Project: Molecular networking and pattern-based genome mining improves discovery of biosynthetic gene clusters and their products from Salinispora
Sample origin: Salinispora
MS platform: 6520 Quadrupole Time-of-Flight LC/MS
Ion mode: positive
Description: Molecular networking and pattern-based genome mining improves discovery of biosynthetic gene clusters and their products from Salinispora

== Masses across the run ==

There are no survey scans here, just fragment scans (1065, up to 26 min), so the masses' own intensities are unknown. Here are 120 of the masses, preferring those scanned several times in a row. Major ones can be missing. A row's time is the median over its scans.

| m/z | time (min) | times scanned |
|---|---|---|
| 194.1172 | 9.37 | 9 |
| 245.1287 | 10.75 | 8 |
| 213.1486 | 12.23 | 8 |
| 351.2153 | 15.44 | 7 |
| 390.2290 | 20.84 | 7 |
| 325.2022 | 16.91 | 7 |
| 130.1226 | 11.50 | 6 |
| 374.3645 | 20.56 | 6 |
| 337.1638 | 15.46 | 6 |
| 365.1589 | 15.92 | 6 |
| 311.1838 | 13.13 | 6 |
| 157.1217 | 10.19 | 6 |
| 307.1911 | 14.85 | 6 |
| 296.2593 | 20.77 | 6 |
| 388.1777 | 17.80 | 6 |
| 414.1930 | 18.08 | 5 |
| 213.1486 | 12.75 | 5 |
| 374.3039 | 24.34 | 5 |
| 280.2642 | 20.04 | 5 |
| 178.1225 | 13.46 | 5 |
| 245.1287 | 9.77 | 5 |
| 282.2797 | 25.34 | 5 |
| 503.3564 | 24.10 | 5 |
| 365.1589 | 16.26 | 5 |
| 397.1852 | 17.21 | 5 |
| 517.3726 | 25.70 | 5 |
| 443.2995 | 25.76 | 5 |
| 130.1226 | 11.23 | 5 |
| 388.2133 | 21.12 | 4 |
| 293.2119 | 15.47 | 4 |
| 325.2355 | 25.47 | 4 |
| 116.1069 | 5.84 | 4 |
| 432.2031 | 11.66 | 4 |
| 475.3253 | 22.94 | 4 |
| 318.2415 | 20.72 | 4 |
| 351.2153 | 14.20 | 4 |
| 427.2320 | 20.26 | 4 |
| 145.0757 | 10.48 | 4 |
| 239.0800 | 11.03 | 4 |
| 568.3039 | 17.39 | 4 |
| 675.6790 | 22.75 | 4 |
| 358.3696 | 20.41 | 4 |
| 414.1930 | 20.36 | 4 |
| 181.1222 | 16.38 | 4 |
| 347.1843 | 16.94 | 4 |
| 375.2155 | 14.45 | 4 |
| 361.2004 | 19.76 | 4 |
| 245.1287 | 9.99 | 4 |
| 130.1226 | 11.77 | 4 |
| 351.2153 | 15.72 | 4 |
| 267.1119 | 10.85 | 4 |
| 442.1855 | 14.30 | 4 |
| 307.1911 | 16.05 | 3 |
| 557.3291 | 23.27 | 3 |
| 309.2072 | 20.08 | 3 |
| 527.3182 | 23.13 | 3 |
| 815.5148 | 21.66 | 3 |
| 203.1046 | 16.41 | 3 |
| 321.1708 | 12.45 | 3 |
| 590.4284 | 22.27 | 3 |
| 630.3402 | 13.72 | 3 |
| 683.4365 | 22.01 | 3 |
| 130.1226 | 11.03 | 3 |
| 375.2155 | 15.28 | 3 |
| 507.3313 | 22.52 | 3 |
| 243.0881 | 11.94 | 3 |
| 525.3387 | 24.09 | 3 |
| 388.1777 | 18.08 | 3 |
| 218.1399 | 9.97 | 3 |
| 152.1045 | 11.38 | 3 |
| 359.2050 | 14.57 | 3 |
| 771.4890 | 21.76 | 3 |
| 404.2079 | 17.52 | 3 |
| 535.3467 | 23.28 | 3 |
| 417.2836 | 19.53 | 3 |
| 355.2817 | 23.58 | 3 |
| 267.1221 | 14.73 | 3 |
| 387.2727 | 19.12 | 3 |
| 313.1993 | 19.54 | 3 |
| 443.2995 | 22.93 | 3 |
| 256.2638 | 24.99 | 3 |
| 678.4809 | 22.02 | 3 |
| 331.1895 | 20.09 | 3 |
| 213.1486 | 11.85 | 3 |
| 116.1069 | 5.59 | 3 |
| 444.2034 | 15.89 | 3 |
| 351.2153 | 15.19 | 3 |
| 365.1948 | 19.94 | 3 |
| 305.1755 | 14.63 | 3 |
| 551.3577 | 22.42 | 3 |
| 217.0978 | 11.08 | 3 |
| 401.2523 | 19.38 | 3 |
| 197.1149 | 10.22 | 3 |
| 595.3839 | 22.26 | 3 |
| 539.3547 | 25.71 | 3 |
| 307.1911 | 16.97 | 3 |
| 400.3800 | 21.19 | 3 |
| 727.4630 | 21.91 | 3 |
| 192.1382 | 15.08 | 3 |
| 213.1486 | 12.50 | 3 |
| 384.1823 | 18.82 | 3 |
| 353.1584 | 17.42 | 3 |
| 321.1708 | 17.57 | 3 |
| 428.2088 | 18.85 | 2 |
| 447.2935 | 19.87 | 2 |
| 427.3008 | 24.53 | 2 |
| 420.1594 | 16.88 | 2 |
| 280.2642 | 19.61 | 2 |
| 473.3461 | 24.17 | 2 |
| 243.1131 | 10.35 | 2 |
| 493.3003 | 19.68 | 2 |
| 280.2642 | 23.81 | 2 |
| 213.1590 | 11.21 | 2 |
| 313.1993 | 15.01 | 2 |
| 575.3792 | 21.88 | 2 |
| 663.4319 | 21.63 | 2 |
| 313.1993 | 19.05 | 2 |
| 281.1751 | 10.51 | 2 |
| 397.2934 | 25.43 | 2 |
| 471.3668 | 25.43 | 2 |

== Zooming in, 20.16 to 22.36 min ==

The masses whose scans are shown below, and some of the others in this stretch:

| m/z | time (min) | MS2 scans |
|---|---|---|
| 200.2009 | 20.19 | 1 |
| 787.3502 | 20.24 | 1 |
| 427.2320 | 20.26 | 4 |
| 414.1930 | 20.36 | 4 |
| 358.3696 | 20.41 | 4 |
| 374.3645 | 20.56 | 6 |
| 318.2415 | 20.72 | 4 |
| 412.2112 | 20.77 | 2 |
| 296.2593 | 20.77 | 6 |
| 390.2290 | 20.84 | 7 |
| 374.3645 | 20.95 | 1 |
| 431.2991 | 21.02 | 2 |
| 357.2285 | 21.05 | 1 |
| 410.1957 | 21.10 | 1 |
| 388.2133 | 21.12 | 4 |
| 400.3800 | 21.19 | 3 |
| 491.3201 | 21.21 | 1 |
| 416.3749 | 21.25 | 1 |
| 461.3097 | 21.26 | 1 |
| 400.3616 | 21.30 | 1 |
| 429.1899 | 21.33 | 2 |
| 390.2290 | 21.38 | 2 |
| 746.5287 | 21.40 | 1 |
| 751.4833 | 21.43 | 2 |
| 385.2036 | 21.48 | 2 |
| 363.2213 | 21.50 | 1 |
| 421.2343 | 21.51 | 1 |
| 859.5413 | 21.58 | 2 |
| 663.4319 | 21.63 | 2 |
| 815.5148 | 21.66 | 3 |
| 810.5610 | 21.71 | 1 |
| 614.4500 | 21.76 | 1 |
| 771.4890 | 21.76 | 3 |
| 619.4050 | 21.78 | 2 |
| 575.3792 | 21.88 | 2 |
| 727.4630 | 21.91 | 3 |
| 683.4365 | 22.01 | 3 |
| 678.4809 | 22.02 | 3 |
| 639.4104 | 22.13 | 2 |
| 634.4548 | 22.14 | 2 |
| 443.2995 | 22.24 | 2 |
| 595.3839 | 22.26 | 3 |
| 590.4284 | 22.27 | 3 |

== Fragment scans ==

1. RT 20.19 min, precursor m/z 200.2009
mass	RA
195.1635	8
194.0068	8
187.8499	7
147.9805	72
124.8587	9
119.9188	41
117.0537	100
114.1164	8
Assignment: Ion formula probably C12H26NO+. Some main peaks are unassigned, so the spectrum may be mixed.

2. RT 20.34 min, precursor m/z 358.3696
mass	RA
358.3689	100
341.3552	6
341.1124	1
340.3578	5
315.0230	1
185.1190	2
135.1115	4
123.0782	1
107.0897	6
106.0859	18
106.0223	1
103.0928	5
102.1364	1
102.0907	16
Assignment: Ion formula probably C22H48NO2+.
Peak assignments: 340.3578: C22H46NO+ (loss of H2O); 358.3689: C22H48NO2+ precursor

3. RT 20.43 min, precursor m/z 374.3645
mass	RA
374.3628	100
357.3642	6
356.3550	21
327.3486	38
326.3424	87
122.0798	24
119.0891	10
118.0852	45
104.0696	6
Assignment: Tentatively N,N-bis(2-hydroxyethyl)octadecan-1-amine oxide, CCCCCCCCCCCCCCCCCC[N+]([O-])(CCO)CCO or a related isomer (C22H47NO3, [M+H]+). Likely class: Organonitrogen compounds.
Peak assignments: 104.0696: C4H10NO2+; 118.0852: C5H12NO2+; 122.0798: C4H12NO3+; 326.3424: C21H44NO+ (loss of CH4O2); 356.3550: C22H46NO2+ (loss of H2O); 374.3628: C22H48NO3+ precursor

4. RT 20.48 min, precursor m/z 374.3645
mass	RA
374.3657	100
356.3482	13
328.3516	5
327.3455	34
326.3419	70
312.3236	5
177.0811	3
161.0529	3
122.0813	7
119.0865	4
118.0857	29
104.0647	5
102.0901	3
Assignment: Tentatively N,N-bis(2-hydroxyethyl)octadecan-1-amine oxide, CCCCCCCCCCCCCCCCCC[N+]([O-])(CCO)CCO or a related isomer (C22H47NO3, [M+H]+). Likely class: Organonitrogen compounds.
Peak assignments: 102.0901: C5H12NO+; 118.0857: C5H12NO2+; 122.0813: C4H12NO3+; 312.3236: C20H42NO+ (loss of C2H6O2); 326.3419: C21H44NO+ (loss of CH4O2); 374.3657: C22H48NO3+ precursor

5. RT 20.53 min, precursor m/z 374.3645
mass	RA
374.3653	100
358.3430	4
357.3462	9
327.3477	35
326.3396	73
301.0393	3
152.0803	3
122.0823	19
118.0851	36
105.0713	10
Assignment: Tentatively N,N-bis(2-hydroxyethyl)octadecan-1-amine oxide, CCCCCCCCCCCCCCCCCC[N+]([O-])(CCO)CCO or a related isomer (C22H47NO3, [M+H]+).
Peak assignments: 105.0713: C8H9+; 118.0851: C5H12NO2+; 122.0823: C4H12NO3+; 326.3396: C21H44NO+ (loss of CH4O2); 374.3653: C22H48NO3+ precursor

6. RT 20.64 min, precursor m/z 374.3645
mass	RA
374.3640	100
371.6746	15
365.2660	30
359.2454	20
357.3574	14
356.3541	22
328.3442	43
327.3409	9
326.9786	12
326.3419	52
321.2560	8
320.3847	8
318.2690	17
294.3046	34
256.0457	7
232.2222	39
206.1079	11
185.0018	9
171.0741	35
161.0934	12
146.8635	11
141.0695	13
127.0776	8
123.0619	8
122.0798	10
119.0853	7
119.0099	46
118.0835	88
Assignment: Ion formula C22H48NO3+; adduct and structure open. A better scan would help confirm this. Some main peaks are unassigned, so the spectrum may be mixed.

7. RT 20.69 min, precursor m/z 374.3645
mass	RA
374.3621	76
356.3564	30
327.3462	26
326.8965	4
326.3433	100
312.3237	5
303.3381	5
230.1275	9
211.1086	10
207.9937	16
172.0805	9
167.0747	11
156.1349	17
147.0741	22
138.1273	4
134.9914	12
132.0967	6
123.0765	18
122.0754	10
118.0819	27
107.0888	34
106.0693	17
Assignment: Ion formula C22H48NO3+; adduct and structure open. A better scan would help confirm this.

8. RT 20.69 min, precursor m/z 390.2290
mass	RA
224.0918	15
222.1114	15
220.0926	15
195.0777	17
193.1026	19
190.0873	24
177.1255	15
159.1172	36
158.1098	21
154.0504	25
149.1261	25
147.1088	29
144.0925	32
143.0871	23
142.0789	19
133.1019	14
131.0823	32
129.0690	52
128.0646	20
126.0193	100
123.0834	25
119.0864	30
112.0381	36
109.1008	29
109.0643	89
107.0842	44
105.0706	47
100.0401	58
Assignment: Ion formula probably C22H32NO5+.
Peak assignments: 105.0706: C8H9+; 107.0842: C8H11+; 109.0643: C7H9O+; 109.1008: C8H13+; 119.0864: C9H11+; 129.0690: C10H9+; 133.1019: C10H13+; 143.0871: C11H11+; 154.0504: C7H8NO3+; 159.1172: C12H15+; 190.0873: C11H12NO2+; 193.1026: C15H13+; 222.1114: C12H16NO3+; 224.0918: C11H14NO4+

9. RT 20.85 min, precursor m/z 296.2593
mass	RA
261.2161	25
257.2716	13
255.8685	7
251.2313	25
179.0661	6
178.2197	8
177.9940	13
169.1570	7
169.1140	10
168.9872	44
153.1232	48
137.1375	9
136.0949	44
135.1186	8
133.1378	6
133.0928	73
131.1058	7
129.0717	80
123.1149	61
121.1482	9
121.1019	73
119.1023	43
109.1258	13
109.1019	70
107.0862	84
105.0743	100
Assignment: Ion formula probably C18H34NO2+. Some main peaks are unassigned, so the spectrum may be mixed.

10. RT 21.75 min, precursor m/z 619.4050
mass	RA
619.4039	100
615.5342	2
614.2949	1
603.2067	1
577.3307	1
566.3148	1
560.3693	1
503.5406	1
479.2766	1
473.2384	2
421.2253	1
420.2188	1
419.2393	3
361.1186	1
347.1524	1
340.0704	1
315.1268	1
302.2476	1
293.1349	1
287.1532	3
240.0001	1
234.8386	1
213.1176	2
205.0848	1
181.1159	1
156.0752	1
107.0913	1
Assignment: Ion formula C30H60NaO11+; adduct and structure open. Another ion of the same compound would help confirm this.

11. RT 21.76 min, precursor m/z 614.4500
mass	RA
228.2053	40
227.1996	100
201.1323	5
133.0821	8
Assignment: Tentatively CCCCCCCCCCCC(=O)OCCOCCOCCOCCOCCOCCOCCOCCOCCO or a related isomer (C30H60O11, [M+NH4]+). Likely class: Fatty Acyls.
Peak assignments: 227.1996: C14H27O2+

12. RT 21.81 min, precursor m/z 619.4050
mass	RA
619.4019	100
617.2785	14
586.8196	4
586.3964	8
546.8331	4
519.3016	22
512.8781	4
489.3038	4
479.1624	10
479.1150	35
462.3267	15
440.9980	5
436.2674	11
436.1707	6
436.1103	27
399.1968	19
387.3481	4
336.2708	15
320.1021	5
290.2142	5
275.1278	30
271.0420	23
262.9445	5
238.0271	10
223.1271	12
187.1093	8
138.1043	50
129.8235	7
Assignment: Appears at about the same time as scan 11, and the two masses fit one molecule, C30H60O11, as [M+NH4]+ there and [M+Na]+ here. The ion is then C30H60NaO11+.

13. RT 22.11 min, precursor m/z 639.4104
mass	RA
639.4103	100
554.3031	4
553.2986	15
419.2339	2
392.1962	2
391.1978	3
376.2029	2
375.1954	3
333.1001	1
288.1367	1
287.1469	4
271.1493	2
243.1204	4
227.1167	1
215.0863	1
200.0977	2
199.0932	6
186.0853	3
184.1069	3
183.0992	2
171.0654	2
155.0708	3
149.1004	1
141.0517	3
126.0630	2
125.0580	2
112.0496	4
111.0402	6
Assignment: Ion formula probably C35H59O10+. A better scan would help confirm this.

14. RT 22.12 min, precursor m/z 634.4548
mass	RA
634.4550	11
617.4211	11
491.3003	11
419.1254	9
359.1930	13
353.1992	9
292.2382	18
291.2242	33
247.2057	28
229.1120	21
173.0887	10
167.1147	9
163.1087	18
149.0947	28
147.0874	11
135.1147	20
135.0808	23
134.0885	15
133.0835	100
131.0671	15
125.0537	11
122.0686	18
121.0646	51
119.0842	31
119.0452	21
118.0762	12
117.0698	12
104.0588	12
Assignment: Ion formula probably C33H64NO10+. Some main peaks are unassigned, so the spectrum may be mixed.

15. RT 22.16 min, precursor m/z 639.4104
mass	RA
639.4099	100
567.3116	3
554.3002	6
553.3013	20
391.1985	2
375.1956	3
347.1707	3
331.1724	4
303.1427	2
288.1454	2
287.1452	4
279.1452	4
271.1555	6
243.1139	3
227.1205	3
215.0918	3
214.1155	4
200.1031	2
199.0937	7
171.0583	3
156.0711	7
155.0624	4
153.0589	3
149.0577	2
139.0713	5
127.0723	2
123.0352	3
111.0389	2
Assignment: Likely CCCCCCC1C(=O)OC(C)C(O)C=CC=CC=CC=CC=C(C)C(O)CC(O)CC(O)CC(O)CC(O)CC(O)CC1O (C35H58O10, [M+H]+).

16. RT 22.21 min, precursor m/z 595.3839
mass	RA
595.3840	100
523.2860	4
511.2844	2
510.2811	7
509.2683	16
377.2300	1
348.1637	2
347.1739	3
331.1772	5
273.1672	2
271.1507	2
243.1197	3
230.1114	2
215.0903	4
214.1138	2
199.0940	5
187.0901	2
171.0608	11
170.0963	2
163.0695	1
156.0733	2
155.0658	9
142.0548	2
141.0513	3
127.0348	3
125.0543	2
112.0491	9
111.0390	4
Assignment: Likely formula C31H56O9 ([M+Na]+, ion C31H56NaO9+). Likely class: Benzene and substituted derivatives.
Peak assignments: 141.0513: C5H10NaO3+; 199.0940: C8H16NaO4+; 243.1197: C10H20NaO5+; 331.1772: C16H27O7+; 377.2300: C20H34NaO5+; 509.2683: C25H42NaO9+ (loss of C6H14); 523.2860: C26H44NaO9+ (loss of C5H12); 595.3840: C31H56NaO9+ precursor
Ranked candidates for C31H56O9 [M+Na]+: CCCCCCC(C)(C)c1ccc(OCCOCCOCCOCCOCCOCCOCCOCCO)cc1: 0.33; CCC(C)(C)CC(C)(C)c1ccc(OCCOCCOCCOCCOCCOCCOCCOCCO)cc1 (in silico): 0.03; none of these: 0.64

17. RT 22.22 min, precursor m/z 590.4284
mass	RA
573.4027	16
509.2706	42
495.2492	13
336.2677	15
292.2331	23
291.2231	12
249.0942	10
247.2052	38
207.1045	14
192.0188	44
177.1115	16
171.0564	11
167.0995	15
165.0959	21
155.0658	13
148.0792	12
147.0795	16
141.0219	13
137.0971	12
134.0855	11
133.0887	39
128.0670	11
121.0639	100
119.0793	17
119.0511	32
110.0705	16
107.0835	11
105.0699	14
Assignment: Elutes with scan 16, and together they fit one molecule, C31H56O9, as [M+Na]+ there and [M+NH4]+ here. That would make the ion C31H60NO9+.

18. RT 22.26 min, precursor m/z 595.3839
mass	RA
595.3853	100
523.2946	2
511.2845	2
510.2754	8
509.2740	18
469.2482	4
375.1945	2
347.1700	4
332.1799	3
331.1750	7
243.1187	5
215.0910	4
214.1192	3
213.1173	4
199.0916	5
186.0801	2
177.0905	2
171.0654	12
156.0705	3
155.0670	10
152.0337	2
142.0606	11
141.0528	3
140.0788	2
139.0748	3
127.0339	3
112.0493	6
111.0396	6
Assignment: Ion formula C33H55O9+; adduct and structure open.

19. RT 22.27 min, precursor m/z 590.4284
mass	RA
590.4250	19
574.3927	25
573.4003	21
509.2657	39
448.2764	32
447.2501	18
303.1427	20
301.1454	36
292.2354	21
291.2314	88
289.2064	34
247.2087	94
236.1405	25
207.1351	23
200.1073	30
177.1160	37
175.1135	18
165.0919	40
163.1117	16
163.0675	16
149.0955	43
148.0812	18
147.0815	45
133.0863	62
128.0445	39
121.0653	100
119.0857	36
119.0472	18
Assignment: Comes out with scan 16, and together they fit one molecule, C31H56O9, as [M+Na]+ there and [M+NH4]+ here. So this ion is probably C31H60NO9+.
Peak assignments: 119.0857: C9H11+; 121.0653: C8H9O+; 147.0815: C10H11O+; 149.0955: C10H13O+; 163.1117: C11H15O+; 165.0919: C10H13O2+; 175.1135: C12H15O+; 200.1073: C13H14NO+; 291.2314: C19H31O2+; 301.1454: C18H21O4+; 303.1427: C14H23O7+; 573.4003: C31H57O9+ (loss of NH3); 574.3927: C30H56NO9+ (loss of CH4); 590.4250: C31H60NO9+ precursor

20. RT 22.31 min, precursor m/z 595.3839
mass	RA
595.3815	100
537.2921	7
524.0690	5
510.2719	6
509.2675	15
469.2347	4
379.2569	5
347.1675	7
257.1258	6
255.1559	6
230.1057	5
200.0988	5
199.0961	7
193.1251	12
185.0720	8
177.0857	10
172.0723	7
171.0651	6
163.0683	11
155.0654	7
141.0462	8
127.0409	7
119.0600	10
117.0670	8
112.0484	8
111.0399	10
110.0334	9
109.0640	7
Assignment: Ion formula C33H55O9+; adduct and structure open. A better scan would help confirm this.

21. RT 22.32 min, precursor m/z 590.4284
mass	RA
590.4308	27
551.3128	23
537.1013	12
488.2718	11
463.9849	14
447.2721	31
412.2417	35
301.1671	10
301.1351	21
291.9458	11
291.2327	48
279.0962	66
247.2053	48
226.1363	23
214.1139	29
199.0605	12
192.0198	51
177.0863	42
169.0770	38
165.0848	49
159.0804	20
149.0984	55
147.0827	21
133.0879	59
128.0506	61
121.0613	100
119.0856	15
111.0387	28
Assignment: Appears at about the same time as scan 16, and the two masses fit one molecule, C31H56O9, as [M+Na]+ there and [M+NH4]+ here. So this ion is probably C31H60NO9+.

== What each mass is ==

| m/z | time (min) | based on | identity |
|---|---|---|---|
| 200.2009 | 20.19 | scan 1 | tentatively C12H26NO+ (the spectrum may be mixed) |
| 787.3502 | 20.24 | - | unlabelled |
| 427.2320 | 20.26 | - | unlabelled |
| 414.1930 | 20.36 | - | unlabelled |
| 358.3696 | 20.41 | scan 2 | tentatively C22H48NO2+ |
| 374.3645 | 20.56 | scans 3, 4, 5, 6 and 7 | tentatively N,N-bis(2-hydroxyethyl)octadecan-1-amine oxide or an isomer, C22H47NO3 [M+H]+, usually a lab contaminant |
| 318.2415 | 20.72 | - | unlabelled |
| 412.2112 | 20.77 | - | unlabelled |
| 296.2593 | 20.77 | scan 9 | tentatively C18H34NO2+ (the spectrum may be mixed) |
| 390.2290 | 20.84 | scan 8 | tentatively C22H32NO5+ |
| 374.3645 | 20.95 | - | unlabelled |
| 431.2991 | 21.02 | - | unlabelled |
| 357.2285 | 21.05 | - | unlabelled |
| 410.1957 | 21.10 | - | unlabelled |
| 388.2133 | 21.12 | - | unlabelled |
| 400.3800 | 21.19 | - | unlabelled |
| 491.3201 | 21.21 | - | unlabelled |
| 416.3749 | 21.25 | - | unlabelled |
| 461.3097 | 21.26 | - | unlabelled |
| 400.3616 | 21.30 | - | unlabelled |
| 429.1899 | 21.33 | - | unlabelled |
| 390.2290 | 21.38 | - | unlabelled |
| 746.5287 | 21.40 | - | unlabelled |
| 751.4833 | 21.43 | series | probably an ethoxylated polymer, one of a series with steps of C2H4O |
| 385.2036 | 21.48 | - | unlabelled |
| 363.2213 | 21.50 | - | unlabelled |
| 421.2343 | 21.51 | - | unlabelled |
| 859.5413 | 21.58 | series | probably an ethoxylated polymer, one of a series with steps of C2H4O |
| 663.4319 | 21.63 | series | probably an ethoxylated polymer, one of a series with steps of C2H4O |
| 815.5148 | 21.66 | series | probably an ethoxylated polymer, one of a series with steps of C2H4O |
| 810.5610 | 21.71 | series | probably an ethoxylated polymer, one of a series with steps of C2H4O |
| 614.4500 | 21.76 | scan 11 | tentatively CCCCCCCCCCCC(=O)OCCOCCOCCOCCOCCOCCOCCOCCOCCO or an isomer, C30H60O11 [M+NH4]+, usually a lab contaminant |
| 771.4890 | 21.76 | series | probably an ethoxylated polymer, one of a series with steps of C2H4O |
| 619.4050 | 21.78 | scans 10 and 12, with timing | probably [M+Na]+ of the molecule that gives 614.4500 (tentatively CCCCCCCCCCCC(=O)OCCOCCOCCOCCOCCOCCOCCOCCOCCO or an isomer), usually a lab contaminant |
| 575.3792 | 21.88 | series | probably an ethoxylated polymer, one of a series with steps of C2H4O |
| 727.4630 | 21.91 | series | probably an ethoxylated polymer, one of a series with steps of C2H4O |
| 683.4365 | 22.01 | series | probably an ethoxylated polymer, one of a series with steps of C2H4O |
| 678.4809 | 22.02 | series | probably an ethoxylated polymer, one of a series with steps of C2H4O |
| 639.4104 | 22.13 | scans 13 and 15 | likely CCCCCCC1C(=O)OC(C)C(O)C=CC=CC=CC=CC=C(C)C(O)CC(O)CC(O)CC(O)CC(O)CC(O)CC1O, C35H58O10 [M+H]+, though it lies in a PEG-type series |
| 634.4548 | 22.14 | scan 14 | tentatively C33H64NO10+ (the spectrum may be mixed), in a PEG-type series, so probably a contaminant |
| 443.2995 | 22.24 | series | probably an ethoxylated polymer, one of a series with steps of C2H4O |
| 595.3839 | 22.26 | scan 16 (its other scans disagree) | probably C31H56O9 [M+Na]+, in a PEG-type series, so probably a contaminant |
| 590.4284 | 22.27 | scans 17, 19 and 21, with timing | probably [M+NH4]+ of the molecule that gives 595.3839 (C31H56O9), in a PEG-type series, so probably a contaminant |

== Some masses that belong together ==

- At 21.76 min, 2 masses probably come from one molecule, tentatively CCCCCCCCCCCC(=O)OCCOCCOCCOCCOCCOCCOCCOCCOCCO or an isomer (C30H60O11), usually a lab contaminant: 614.4500 [M+NH4]+ and 619.4050 [M+Na]+.
- At 22.26 min, 2 masses probably come from one molecule, C31H56O9, in a PEG-type series, so probably a contaminant: 595.3839 [M+Na]+ and 590.4284 [M+NH4]+.